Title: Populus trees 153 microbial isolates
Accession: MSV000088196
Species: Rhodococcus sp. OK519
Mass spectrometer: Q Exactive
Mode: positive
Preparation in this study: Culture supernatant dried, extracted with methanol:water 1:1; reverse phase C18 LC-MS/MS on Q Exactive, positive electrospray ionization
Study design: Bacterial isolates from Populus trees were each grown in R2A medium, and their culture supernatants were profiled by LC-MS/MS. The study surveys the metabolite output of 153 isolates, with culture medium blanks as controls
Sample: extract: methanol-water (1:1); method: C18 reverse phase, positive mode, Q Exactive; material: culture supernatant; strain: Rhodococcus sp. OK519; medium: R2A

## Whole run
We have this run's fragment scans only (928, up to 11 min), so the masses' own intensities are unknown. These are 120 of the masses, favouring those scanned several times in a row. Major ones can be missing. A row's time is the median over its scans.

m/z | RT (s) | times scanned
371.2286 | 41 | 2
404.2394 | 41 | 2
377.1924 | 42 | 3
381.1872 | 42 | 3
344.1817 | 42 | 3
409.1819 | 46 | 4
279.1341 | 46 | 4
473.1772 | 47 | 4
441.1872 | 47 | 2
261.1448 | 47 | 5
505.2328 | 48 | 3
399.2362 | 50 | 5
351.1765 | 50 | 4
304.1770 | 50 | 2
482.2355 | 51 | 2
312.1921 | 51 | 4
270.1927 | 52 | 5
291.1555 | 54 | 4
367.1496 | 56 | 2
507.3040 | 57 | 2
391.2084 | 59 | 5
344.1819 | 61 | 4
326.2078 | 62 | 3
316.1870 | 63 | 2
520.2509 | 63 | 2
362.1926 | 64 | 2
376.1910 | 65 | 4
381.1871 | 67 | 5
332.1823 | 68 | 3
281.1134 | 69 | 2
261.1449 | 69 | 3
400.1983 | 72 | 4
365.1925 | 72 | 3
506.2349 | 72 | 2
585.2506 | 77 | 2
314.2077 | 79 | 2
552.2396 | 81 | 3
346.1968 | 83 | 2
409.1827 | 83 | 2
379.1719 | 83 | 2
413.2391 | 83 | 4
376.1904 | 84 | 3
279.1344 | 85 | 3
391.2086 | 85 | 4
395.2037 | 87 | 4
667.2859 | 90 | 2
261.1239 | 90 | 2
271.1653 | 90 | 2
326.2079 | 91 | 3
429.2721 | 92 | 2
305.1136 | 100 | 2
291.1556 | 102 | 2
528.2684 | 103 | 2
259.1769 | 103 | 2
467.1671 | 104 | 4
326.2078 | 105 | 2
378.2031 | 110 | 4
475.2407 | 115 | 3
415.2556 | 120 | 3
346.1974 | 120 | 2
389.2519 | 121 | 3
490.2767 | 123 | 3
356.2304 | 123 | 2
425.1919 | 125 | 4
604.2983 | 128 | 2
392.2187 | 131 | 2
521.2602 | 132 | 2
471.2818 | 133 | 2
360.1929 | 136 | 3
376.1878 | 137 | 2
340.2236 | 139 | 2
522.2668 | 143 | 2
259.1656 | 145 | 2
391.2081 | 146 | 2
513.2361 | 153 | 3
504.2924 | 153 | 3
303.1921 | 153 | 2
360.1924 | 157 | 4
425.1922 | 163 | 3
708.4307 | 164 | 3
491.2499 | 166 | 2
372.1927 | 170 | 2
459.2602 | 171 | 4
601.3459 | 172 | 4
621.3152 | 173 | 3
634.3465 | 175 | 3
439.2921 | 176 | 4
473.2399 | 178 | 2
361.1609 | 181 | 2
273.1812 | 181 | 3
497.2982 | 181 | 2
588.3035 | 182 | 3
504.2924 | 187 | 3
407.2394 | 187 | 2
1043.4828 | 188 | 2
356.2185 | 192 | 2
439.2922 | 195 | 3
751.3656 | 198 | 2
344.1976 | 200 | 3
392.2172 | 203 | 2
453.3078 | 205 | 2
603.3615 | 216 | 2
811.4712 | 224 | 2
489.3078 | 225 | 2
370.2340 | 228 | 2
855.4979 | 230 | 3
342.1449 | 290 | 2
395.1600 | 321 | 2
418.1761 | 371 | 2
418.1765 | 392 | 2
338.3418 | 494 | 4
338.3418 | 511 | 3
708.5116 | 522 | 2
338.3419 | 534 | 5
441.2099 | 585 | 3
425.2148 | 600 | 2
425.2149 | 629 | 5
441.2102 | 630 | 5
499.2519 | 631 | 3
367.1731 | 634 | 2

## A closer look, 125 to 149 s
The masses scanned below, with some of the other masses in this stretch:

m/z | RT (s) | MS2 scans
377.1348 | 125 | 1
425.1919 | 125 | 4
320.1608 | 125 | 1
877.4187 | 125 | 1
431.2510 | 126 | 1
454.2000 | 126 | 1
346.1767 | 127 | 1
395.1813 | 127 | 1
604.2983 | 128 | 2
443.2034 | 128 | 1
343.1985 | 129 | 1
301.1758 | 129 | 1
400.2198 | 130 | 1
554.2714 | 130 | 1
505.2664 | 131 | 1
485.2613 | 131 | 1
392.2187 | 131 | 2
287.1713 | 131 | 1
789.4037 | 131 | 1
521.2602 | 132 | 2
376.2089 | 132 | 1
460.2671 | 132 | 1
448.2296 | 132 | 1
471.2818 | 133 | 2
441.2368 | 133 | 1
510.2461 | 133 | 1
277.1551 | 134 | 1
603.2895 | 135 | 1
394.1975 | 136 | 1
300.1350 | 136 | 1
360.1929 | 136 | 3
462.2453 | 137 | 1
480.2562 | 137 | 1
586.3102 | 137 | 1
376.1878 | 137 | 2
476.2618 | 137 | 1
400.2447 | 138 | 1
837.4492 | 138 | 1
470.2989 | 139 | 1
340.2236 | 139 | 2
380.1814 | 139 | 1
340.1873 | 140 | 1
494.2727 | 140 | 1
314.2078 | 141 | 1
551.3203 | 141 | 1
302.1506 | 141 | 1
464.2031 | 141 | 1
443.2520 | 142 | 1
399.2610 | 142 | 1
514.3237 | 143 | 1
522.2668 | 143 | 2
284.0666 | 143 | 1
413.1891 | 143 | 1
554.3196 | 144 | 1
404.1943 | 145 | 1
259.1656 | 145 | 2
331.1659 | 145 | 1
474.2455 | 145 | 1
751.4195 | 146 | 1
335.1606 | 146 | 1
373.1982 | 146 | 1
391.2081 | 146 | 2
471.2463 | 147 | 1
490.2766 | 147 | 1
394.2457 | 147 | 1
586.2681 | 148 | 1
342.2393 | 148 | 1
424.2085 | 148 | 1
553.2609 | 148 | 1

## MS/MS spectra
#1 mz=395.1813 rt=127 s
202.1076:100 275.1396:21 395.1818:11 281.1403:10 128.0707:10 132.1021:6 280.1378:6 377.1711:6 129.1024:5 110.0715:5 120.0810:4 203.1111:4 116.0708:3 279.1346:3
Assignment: Tentative composition C19H27N2O7+. Estimated probability 0.59. Likely class: Carboxylic acids and derivatives.
Fragment ions:
- 128.0707: C6H10NO2+
- 132.1021: C6H14NO2+
- 202.1076: C9H16NO4+
- 275.1396: C15H19N2O3+
- 281.1403: C18H19NO2+•
- 377.1711: C19H25N2O6+ (H2O lost)
- 395.1818: C19H27N2O7+ precursor

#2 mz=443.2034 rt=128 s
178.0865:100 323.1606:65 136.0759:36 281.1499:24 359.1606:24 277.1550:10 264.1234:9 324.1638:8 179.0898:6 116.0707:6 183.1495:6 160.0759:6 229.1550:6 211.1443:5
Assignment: Likely formula C20H30N2O9 ([M+H]+, ion C20H31N2O9+). Estimated probability 0.88.
Fragment ions:
- 116.0707: C5H10NO2+
- 136.0759: C8H10NO+
- 160.0759: C10H10NO+
- 178.0865: C10H12NO2+
- 183.1495: C10H19N2O+
- 211.1443: C11H19N2O2+
- 229.1550: C11H21N2O3+
- 264.1234: C14H18NO4+
- 277.1550: C15H21N2O3+
- 281.1499: C14H21N2O4+
- 323.1606: C16H23N2O5+
- 359.1606: C19H23N2O5+

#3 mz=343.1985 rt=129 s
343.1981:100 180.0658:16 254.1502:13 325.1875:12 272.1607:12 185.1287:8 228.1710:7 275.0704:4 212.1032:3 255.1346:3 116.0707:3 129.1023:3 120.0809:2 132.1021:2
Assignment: Tentative composition C15H27N4O5+. Estimated probability 0.81.
Fragment ions:
- 116.0707: C5H10NO2+
- 132.1021: C6H14NO2+
- 180.0658: C9H10NO3+
- 185.1287: C9H17N2O2+
- 212.1032: C9H14N3O3+
- 228.1710: C11H22N3O2+
- 254.1502: C12H20N3O3+ (C3H7NO2 lost)
- 255.1346: C12H19N2O4+ (C3H8N2O lost)
- 272.1607: C12H22N3O4+ (C3H5NO lost)
- 325.1875: C15H25N4O4+ (H2O lost)
- 343.1981: C15H27N4O5+ precursor

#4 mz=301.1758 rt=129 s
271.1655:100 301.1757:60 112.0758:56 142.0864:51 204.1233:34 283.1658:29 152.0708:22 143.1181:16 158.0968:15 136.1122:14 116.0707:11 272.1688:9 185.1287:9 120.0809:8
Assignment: Likely formula C14H24N2O5 ([M+H]+, ion C14H25N2O5+). Estimated probability 0.92.
Fragment ions:
- 112.0758: C6H10NO+
- 116.0707: C5H10NO2+
- 136.1122: C9H14N+
- 142.0864: C7H12NO2+
- 143.1181: C7H15N2O+
- 152.0708: C8H10NO2+
- 158.0968: C11H12N+
- 185.1287: C9H17N2O2+
- 204.1233: C9H18NO4+ (C5H7NO lost)
- 271.1655: C13H23N2O4+ (CH2O lost)
- 283.1658: C14H23N2O4+ (H2O lost)
- 301.1757: C14H25N2O5+ precursor

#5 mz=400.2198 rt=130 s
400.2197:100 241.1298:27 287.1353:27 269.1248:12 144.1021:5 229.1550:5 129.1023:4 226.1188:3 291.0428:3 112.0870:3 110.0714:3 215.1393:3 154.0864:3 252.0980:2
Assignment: Formula candidates: C17H30N5O6+, score 0.33. Fragments with one fitting formula: 154.0864 C8H12NO2+, 144.1021 C7H14NO2+, 112.0870 C5H10N3+, 110.0714 C5H8N3+.

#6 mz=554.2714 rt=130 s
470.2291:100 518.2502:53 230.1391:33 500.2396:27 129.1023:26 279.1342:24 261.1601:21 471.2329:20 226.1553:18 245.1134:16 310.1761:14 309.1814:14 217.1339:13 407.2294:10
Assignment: Formula candidates: C26H40N3O10+, score 0.62. The first would be C26H39N3O10 as [M+H]+. If C26H40N3O10+: assigned product ions: 518.2502 C26H36N3O8+, 500.2396 C26H34N3O7+, 470.2291 C25H32N3O6+, 407.2294 C19H35O9+, 310.1761 C15H24N3O4+, 309.1814 C16H25N2O4+, 279.1342 C14H19N2O4+, 261.1601 C15H21N2O2+, 245.1134 C10H17N2O5+, 230.1391 C11H20NO4+, 226.1553 C11H20N3O2+, 217.1339 C13H17N2O+. Neutral losses: 2 H2O to 518.2502, 3 H2O to 500.2396.

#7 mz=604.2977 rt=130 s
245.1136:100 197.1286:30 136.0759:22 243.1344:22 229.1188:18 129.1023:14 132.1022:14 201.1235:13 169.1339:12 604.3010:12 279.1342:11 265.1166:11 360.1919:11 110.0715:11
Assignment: Likely formula C29H41N5O9 ([M+H]+, ion C29H42N5O9+). Estimated probability 0.88.
Fragment ions:
- 110.0715: C5H8N3+
- 132.1022: C6H14NO2+
- 136.0759: C8H10NO+
- 169.1339: C9H17N2O+
- 197.1286: C10H17N2O2+
- 201.1235: C9H17N2O3+
- 229.1188: C10H17N2O4+
- 243.1344: C11H19N2O4+
- 245.1136: C10H17N2O5+
- 279.1342: C14H19N2O4+
- 360.1919: C19H26N3O4+
- 604.3010: C29H42N5O9+ precursor

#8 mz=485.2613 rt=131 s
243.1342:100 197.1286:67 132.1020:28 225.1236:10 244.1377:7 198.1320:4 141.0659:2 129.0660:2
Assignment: Tentative composition C22H37N4O8+. Estimated probability 0.90.
Fragment ions:
- 132.1020: C6H14NO2+
- 197.1286: C10H17N2O2+
- 225.1236: C11H17N2O3+
- 243.1342: C11H19N2O4+

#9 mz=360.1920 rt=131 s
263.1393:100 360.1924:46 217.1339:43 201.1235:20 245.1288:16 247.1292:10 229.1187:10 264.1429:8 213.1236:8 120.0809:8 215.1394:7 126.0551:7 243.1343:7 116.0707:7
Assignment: Tentatively Pro-Pro-Phe, O=C(O)C(Cc1ccccc1)NC(=O)C1CCCN1C(=O)C1CCCN1 or a related isomer (C19H25N3O4, [M+H]+). Estimated probability 0.54. Likely class: Polypeptides.
Fragment ions:
- 116.0707: C5H10NO2+
- 126.0551: C6H8NO2+
- 201.1235: C9H17N2O3+
- 213.1236: C10H17N2O3+
- 215.1394: C10H19N2O3+
- 217.1339: C13H17N2O+
- 229.1187: C10H17N2O4+
- 243.1343: C11H19N2O4+
- 245.1288: C14H17N2O2+
- 263.1393: C14H19N2O3+ (C5H7NO lost)
- 360.1924: C19H26N3O4+ precursor

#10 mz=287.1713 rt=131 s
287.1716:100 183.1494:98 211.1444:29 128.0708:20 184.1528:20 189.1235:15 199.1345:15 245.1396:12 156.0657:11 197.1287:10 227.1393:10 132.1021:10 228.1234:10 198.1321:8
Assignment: Tentative composition C12H23N4O4+. Estimated probability 0.56.
Fragment ions:
- 128.0708: C6H10NO2+
- 132.1021: C6H14NO2+
- 156.0657: C7H10NO3+
- 183.1494: C10H19N2O+
- 189.1235: C8H17N2O3+ (C4H6N2O lost)
- 197.1287: C10H17N2O2+ (C2H6N2O2 lost)
- 211.1444: C11H19N2O2+ (CH4N2O2 lost)
- 227.1393: C11H19N2O3+ (CH4N2O lost)
- 228.1234: C11H18NO4+ (CH5N3 lost)
- 287.1716: C12H23N4O4+ precursor

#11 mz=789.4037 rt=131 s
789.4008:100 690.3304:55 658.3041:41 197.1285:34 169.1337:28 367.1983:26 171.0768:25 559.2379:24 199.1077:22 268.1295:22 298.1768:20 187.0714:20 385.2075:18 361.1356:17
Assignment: Tentative composition C33H57N8O14+. Estimated probability 0.66.
Fragment ions:
- 169.1337: C9H17N2O+
- 171.0768: C7H11N2O3+
- 187.0714: C7H11N2O4+
- 197.1285: C10H17N2O2+
- 199.1077: C9H15N2O3+
- 268.1295: C12H18N3O4+
- 658.3041: C27H44N7O12+
- 690.3304: C28H48N7O13+ (C5H9NO lost)
- 789.4008: C33H57N8O14+ precursor

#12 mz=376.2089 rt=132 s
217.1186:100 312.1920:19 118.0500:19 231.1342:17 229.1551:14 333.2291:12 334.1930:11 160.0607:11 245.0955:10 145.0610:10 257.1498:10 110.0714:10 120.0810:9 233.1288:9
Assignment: Neutral losses: CH2O2 + H2O to 312.1920. Fragments with one fitting formula: 160.0607 C6H10NO4+, 145.0610 C5H9N2O3+, 118.0500 C4H8NO3+, 110.0714 C5H8N3+.

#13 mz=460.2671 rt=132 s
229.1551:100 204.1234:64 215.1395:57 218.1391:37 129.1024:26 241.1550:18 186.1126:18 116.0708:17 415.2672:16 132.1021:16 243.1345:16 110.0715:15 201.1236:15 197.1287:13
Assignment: Formula candidates: C21H38N3O8+, score 0.11. Fragments with one fitting formula: 132.1021 C6H14NO2+, 116.0708 C5H10NO2+, 110.0715 C5H8N3+.

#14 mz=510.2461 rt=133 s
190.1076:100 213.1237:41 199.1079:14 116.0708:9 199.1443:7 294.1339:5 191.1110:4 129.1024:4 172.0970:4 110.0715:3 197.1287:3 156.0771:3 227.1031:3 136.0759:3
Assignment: Formula candidates: C25H40N3O4S2+, score 0.08. Fragments with one fitting formula: 116.0708 C5H10NO2+.

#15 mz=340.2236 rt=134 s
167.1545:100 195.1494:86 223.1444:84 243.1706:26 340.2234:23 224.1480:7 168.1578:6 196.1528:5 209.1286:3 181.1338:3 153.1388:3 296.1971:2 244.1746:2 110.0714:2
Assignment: Tentative composition C17H30N3O4+. Estimated probability 0.78.
Fragment ions:
- 167.1545: C10H19N2+
- 195.1494: C11H19N2O+
- 223.1444: C12H19N2O2+
- 243.1706: C12H23N2O3+ (C5H7NO lost)
- 340.2234: C17H30N3O4+ precursor

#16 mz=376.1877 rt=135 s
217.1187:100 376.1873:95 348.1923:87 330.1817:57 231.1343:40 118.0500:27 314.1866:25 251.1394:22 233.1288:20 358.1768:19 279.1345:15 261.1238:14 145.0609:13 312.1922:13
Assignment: Tentative composition C19H26N3O5+. Estimated probability 0.53.
Fragment ions:
- 118.0500: C4H8NO3+
- 145.0609: C5H9N2O3+
- 217.1187: C9H17N2O4+
- 231.1343: C10H19N2O4+
- 233.1288: C13H17N2O2+
- 251.1394: C13H19N2O3+
- 261.1238: C14H17N2O3+
- 279.1345: C14H19N2O4+ (C5H7NO lost)
- 314.1866: C18H24N3O2+ (CH2O3 lost)
- 330.1817: C18H24N3O3+ (CH2O2 lost)
- 348.1923: C18H26N3O4+ (CO lost)
- 358.1768: C19H24N3O4+ (H2O lost)
- 376.1873: C19H26N3O5+ precursor

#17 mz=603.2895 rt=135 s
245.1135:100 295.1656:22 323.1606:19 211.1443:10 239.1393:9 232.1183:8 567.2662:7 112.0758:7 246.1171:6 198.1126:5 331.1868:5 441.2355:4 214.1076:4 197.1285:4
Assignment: Tentative composition C26H43N4O12+. Estimated probability 0.55.
Fragment ions:
- 112.0758: C6H10NO+
- 197.1285: C10H17N2O2+
- 198.1126: C10H16NO3+
- 211.1443: C11H19N2O2+
- 214.1076: C10H16NO4+
- 232.1183: C10H18NO5+
- 239.1393: C12H19N2O3+
- 245.1135: C10H17N2O5+
- 295.1656: C15H23N2O4+
- 323.1606: C16H23N2O5+
- 331.1868: C15H27N2O6+
- 441.2355: C20H33N4O7+
- 567.2662: C26H39N4O10+ (2 H2O lost)

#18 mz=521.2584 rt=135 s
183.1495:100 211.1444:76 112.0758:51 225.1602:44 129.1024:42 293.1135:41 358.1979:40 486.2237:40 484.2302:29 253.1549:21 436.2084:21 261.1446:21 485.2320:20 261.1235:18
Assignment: Fragments with one fitting formula: 112.0758 C6H10NO+.

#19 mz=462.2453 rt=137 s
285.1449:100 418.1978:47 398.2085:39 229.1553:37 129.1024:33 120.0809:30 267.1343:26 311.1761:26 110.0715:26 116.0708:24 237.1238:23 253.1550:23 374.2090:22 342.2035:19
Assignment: Tentative composition C20H36N3O9+. Another ion of the same compound would help confirm this. Estimated probability 0.83.
Fragment ions:
- 110.0715: C5H8N3+
- 116.0708: C5H10NO2+
- 229.1553: C11H21N2O3+
- 237.1238: C12H17N2O3+
- 253.1550: C13H21N2O3+
- 267.1343: C13H19N2O4+
- 285.1449: C13H21N2O5+
- 311.1761: C19H23N2O2+
- 342.2035: C16H28N3O5+

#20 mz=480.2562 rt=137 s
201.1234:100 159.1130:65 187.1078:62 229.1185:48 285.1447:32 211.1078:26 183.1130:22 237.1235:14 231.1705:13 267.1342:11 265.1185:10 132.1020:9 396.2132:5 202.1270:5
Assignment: Likely formula C20H37N3O10 ([M+H]+, ion C20H38N3O10+). Estimated probability 0.79.
Fragment ions:
- 132.1020: C6H14NO2+
- 159.1130: C7H15N2O2+
- 183.1130: C9H15N2O2+
- 187.1078: C8H15N2O3+
- 201.1234: C9H17N2O3+
- 211.1078: C10H15N2O3+
- 229.1185: C10H17N2O4+
- 231.1705: C11H23N2O3+
- 237.1235: C12H17N2O3+
- 285.1447: C13H21N2O5+
- 396.2132: C19H30N3O6+

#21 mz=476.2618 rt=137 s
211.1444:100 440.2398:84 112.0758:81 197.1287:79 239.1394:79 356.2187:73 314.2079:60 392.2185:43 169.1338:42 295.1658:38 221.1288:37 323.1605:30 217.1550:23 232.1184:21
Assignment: Tentative composition C22H34N7O5+. Estimated probability 0.56.
Fragment ions:
- 112.0758: C6H10NO+
- 169.1338: C9H17N2O+
- 197.1287: C10H17N2O2+
- 211.1444: C11H19N2O2+
- 217.1550: C10H21N2O3+
- 221.1288: C12H17N2O2+
- 232.1184: C10H18NO5+
- 239.1394: C12H19N2O3+
- 323.1605: C16H23N2O5+
- 440.2398: C22H30N7O3+ (2 H2O lost)

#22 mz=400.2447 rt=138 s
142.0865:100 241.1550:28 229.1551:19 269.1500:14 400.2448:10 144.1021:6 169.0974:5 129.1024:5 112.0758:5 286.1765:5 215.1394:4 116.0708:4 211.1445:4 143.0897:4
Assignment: Likely formula C19H33N3O6 ([M+H]+, ion C19H34N3O6+). Estimated probability 0.99.
Fragment ions:
- 112.0758: C6H10NO+
- 116.0708: C5H10NO2+
- 142.0865: C7H12NO2+
- 144.1021: C7H14NO2+
- 169.0974: C8H13N2O2+
- 211.1445: C11H19N2O2+
- 215.1394: C10H19N2O3+
- 229.1551: C11H21N2O3+
- 241.1550: C12H21N2O3+
- 269.1500: C13H21N2O4+
- 286.1765: C13H24N3O4+
- 400.2448: C19H34N3O6+ precursor

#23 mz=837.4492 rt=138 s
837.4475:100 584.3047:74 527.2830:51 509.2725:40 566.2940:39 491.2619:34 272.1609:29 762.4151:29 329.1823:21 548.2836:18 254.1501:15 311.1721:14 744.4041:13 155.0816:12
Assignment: Fragments with one fitting formula: 155.0816 C7H11N2O2+.

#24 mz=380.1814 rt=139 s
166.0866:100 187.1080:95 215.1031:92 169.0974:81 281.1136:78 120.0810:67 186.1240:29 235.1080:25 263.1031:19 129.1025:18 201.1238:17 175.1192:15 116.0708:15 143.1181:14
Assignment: Likely formula C18H25N3O6 ([M+H]+, ion C18H26N3O6+). Estimated probability 0.97.
Possible structures for C18H25N3O6 [M+H]+ (probability):
- Val-Asp-Phe, CC(C)C(N)C(=O)NC(CC(=O)O)C(=O)NC(Cc1ccccc1)C(=O)O (0.43)
- something else (0.57)
Fragment ions:
- 116.0708: C5H10NO2+
- 143.1181: C7H15N2O+
- 166.0866: C9H12NO2+
- 169.0974: C8H13N2O2+
- 186.1240: C8H16N3O2+
- 187.1080: C8H15N2O3+
- 201.1238: C9H17N2O3+
- 215.1031: C9H15N2O4+
- 235.1080: C12H15N2O3+
- 263.1031: C13H15N2O4+
- 281.1136: C13H17N2O5+ (C5H9NO lost)

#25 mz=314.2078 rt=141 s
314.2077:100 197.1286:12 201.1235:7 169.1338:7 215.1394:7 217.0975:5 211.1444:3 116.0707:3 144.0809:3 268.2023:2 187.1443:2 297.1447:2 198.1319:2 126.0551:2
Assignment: Tentative composition C15H28N3O4+. Estimated probability 0.82.
Possible structures for C15H27N3O4 [M+H]+ (probability):
- Pro-Val-Val, CC(C)C(NC(=O)C(NC(=O)C1CCCN1)C(C)C)C(=O)O (0.10)
- Val-Pro-Val, CC(C)C(N)C(=O)N1CCCC1C(=O)NC(C(=O)O)C(C)C (0.10)
- CC(C)CC1NC(=O)C(C(C)C)NC(=O)C(C(C)O)NC1=O (in silico) (0.05)
- something else (0.75)
Fragment ions:
- 116.0707: C5H10NO2+
- 126.0551: C6H8NO2+
- 144.0809: C10H10N+
- 169.1338: C9H17N2O+
- 187.1443: C9H19N2O2+
- 197.1286: C10H17N2O2+
- 201.1235: C9H17N2O3+
- 211.1444: C11H19N2O2+
- 215.1394: C10H19N2O3+ (C5H9NO lost)
- 268.2023: C14H26N3O2+ (CH2O2 lost)
- 314.2077: C15H28N3O4+ precursor

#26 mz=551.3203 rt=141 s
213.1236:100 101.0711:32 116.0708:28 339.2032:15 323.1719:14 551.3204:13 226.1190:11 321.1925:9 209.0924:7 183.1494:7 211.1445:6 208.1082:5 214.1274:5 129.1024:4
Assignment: Likely formula C26H42N6O7 ([M+H]+, ion C26H43N6O7+). Estimated probability 0.95.
Fragment ions:
- 101.0711: C4H9N2O+
- 116.0708: C5H10NO2+
- 183.1494: C10H19N2O+
- 208.1082: C10H14N3O2+
- 209.0924: C10H13N2O3+
- 211.1445: C11H19N2O2+
- 213.1236: C10H17N2O3+
- 226.1190: C10H16N3O3+
- 321.1925: C16H25N4O3+
- 323.1719: C15H23N4O4+
- 339.2032: C16H27N4O4+
- 551.3204: C26H43N6O7+ precursor

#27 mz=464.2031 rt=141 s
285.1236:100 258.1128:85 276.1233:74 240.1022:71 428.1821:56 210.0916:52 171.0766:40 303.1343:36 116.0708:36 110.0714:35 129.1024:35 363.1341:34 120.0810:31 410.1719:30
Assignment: Likely formula C22H29N3O8 ([M+H]+, ion C22H30N3O8+). Estimated probability 0.87.
Fragment ions:
- 110.0714: C5H8N3+
- 116.0708: C5H10NO2+
- 171.0766: C7H11N2O3+
- 210.0916: C14H12NO+
- 240.1022: C15H14NO2+
- 258.1128: C15H16NO3+
- 276.1233: C15H18NO4+
- 285.1236: C16H17N2O3+
- 303.1343: C16H19N2O4+
- 363.1341: C21H19N2O4+
- 410.1719: C22H24N3O5+ (3 H2O lost)
- 428.1821: C22H26N3O6+ (2 H2O lost)

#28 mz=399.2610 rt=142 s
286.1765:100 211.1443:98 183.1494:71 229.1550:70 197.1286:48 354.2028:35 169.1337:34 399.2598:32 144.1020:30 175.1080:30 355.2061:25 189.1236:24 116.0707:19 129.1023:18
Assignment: Tentative composition C19H35N4O5+. Possibly formed in the source. Estimated probability 0.72.
Fragment ions:
- 116.0707: C5H10NO2+
- 144.1020: C7H14NO2+
- 169.1337: C9H17N2O+
- 175.1080: C7H15N2O3+
- 183.1494: C10H19N2O+
- 189.1236: C8H17N2O3+
- 197.1286: C10H17N2O2+
- 211.1443: C11H19N2O2+
- 229.1550: C11H21N2O3+
- 286.1765: C13H24N3O4+
- 354.2028: C17H28N3O5+ (C2H7N lost)
- 399.2598: C19H35N4O5+ precursor

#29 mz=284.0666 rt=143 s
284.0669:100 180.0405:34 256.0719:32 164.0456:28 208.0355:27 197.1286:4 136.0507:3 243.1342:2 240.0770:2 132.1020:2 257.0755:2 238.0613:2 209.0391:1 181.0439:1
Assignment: Likely formula C14H9N3O4 ([M+H]+, ion C14H10N3O4+). Estimated probability 0.97.
Fragment ions:
- 136.0507: C6H6N3O+
- 164.0456: C7H6N3O2+
- 180.0405: C7H6N3O3+
- 208.0355: C8H6N3O4+ (C6H4 lost)
- 238.0613: C13H8N3O2+ (CH2O2 lost)
- 240.0770: C13H10N3O2+ (CO2 lost)
- 256.0719: C13H10N3O3+ (CO lost)
- 284.0669: C14H10N3O4+ precursor

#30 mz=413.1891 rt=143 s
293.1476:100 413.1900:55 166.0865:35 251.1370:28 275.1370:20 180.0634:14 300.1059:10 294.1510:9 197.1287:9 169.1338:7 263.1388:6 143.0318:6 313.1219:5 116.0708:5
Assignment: Likely formula C17H30N2O8 ([M+Na]+, ion C17H30N2NaO8+). A better scan would help confirm this. Estimated probability 0.83.
Fragment ions:
- 116.0708: C5H10NO2+
- 143.0318: C4H8NaO4+
- 166.0865: C9H12NO2+
- 169.1338: C9H17N2O+
- 180.0634: C7H11NNaO3+
- 197.1287: C10H17N2O2+
- 251.1370: C11H20N2NaO3+
- 263.1388: C14H19N2O3+
- 275.1370: C13H20N2NaO3+
- 293.1476: C13H22N2NaO4+
- 300.1059: C11H19NNaO7+
- 413.1900: C17H30N2NaO8+ precursor

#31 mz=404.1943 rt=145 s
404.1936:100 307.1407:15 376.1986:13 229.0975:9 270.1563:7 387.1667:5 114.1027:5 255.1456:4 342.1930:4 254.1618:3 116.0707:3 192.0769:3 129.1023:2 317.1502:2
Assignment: Formula candidates: C19H26N5O5+, score 0.39. Neutral losses: CO to 376.1986. Fragments with one fitting formula: 116.0707 C5H10NO2+, 114.1027 C5H12N3+.

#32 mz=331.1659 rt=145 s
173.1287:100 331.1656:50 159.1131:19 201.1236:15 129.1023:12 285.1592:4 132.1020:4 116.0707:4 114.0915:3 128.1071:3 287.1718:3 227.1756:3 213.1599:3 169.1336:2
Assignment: Formula candidates: C18H23N2O4+, score 0.82. The first would be C18H22N2O4 as [M+H]+. If C18H23N2O4+: assigned product ions: 285.1592 C17H21N2O2+, 201.1236 C9H17N2O3+, 173.1287 C8H17N2O2+, 159.1131 C7H15N2O2+, 132.1020 C6H14NO2+.

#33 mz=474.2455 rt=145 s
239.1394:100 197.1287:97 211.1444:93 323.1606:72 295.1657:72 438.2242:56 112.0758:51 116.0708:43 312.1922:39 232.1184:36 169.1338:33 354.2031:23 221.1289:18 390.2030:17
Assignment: Likely formula C21H35N3O9 ([M+H]+, ion C21H36N3O9+). Estimated probability 0.75.
Fragment ions:
- 112.0758: C6H10NO+
- 116.0708: C5H10NO2+
- 169.1338: C9H17N2O+
- 197.1287: C10H17N2O2+
- 211.1444: C11H19N2O2+
- 221.1289: C12H17N2O2+
- 232.1184: C10H18NO5+
- 239.1394: C12H19N2O3+
- 295.1657: C15H23N2O4+
- 312.1922: C15H26N3O4+
- 323.1606: C16H23N2O5+
- 354.2031: C17H28N3O5+
- 390.2030: C20H28N3O5+
- 438.2242: C21H32N3O7+ (2 H2O lost)

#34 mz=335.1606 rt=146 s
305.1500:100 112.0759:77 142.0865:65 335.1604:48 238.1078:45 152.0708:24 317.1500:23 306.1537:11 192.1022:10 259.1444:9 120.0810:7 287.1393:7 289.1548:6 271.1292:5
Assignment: Likely formula C17H22N2O5 ([M+H]+, ion C17H23N2O5+). Estimated probability 0.99.
Fragment ions:
- 112.0759: C6H10NO+
- 142.0865: C7H12NO2+
- 152.0708: C8H10NO2+
- 192.1022: C11H14NO2+
- 238.1078: C12H16NO4+ (C5H7NO lost)
- 259.1444: C15H19N2O2+ (C2H4O3 lost)
- 271.1292: C12H19N2O5+ (C5H4 lost)
- 287.1393: C16H19N2O3+ (CH4O2 lost)
- 289.1548: C16H21N2O3+ (CH2O2 lost)
- 305.1500: C16H21N2O4+ (CH2O lost)
- 317.1500: C17H21N2O4+ (H2O lost)
- 335.1604: C17H23N2O5+ precursor

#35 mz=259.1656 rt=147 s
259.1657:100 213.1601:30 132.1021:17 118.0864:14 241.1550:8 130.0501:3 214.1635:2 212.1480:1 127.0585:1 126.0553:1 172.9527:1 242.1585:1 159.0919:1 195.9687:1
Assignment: Likely formula C12H22N2O4 ([M+H]+, ion C12H23N2O4+). Estimated probability 0.92. Likely class: Carboxylic acids and derivatives.
Fragment ions:
- 118.0864: C5H12NO2+
- 130.0501: C5H8NO3+
- 132.1021: C6H14NO2+
- 213.1601: C11H21N2O2+ (CH2O2 lost)
- 241.1550: C12H21N2O3+ (H2O lost)
- 259.1657: C12H23N2O4+ precursor

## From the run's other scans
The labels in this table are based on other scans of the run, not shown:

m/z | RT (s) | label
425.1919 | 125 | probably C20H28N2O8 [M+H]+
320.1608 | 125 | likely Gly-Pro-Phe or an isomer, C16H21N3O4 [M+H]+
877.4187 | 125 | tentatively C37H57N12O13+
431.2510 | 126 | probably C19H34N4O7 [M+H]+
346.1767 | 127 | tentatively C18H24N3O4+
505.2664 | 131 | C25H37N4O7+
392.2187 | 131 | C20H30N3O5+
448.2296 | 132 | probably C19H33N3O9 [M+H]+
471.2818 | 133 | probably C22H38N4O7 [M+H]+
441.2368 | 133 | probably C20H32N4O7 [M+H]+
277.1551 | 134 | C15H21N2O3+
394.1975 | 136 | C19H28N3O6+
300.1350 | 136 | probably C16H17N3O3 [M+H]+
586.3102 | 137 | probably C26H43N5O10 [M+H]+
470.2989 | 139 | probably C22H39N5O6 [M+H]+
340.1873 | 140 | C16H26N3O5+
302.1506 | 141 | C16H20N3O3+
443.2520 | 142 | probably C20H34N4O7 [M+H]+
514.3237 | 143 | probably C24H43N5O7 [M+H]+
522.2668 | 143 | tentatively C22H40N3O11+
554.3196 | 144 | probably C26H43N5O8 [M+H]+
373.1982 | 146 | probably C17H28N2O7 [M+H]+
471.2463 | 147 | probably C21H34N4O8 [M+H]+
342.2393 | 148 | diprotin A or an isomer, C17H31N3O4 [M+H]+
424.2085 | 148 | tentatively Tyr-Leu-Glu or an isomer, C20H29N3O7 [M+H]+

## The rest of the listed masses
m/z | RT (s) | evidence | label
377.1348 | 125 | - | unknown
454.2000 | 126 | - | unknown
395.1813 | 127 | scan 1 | tentatively C19H27N2O7+
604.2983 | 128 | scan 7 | probably C29H41N5O9 [M+H]+
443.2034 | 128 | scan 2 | probably C20H30N2O9 [M+H]+
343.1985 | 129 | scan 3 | tentatively C15H27N4O5+
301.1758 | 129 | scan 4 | probably C14H24N2O5 [M+H]+
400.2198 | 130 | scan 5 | unknown
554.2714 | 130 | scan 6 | unknown
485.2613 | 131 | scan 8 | tentatively C22H37N4O8+
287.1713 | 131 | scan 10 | tentatively C12H23N4O4+
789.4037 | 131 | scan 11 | tentatively C33H57N8O14+
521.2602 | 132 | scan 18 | unknown
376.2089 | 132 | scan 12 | unknown
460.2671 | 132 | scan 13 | unknown
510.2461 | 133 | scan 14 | unknown
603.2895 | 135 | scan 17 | tentatively C26H43N4O12+
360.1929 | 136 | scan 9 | tentatively Pro-Pro-Phe or an isomer, C19H25N3O4 [M+H]+
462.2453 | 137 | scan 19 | tentatively C20H36N3O9+
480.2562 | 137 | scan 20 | probably C20H37N3O10 [M+H]+
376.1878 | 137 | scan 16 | tentatively C19H26N3O5+
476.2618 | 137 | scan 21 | tentatively C22H34N7O5+
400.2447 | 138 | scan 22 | probably C19H33N3O6 [M+H]+
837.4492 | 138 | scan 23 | unknown
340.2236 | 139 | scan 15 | tentatively C17H30N3O4+
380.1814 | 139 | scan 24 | probably C18H25N3O6 [M+H]+
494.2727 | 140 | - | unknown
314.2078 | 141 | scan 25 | tentatively C15H28N3O4+
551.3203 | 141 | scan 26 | probably C26H42N6O7 [M+H]+
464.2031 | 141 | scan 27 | probably C22H29N3O8 [M+H]+
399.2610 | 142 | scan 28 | tentatively C19H35N4O5+
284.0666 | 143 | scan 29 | probably C14H9N3O4 [M+H]+
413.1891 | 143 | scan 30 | probably C17H30N2O8 [M+Na]+
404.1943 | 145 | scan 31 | unknown
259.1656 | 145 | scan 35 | probably C12H22N2O4 [M+H]+
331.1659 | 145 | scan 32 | unknown
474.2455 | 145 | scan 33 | probably C21H35N3O9 [M+H]+
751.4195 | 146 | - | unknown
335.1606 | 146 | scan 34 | probably C17H22N2O5 [M+H]+
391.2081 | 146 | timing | probably [M+H]+ of the molecule that gives 413.1891 (C17H30N2O8)
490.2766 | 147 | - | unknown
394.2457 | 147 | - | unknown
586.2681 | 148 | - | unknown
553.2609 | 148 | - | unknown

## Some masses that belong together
- At 143 s, 2 masses probably come from one molecule, C17H30N2O8: 413.1891 [M+Na]+ and 391.2081 [M+H]+.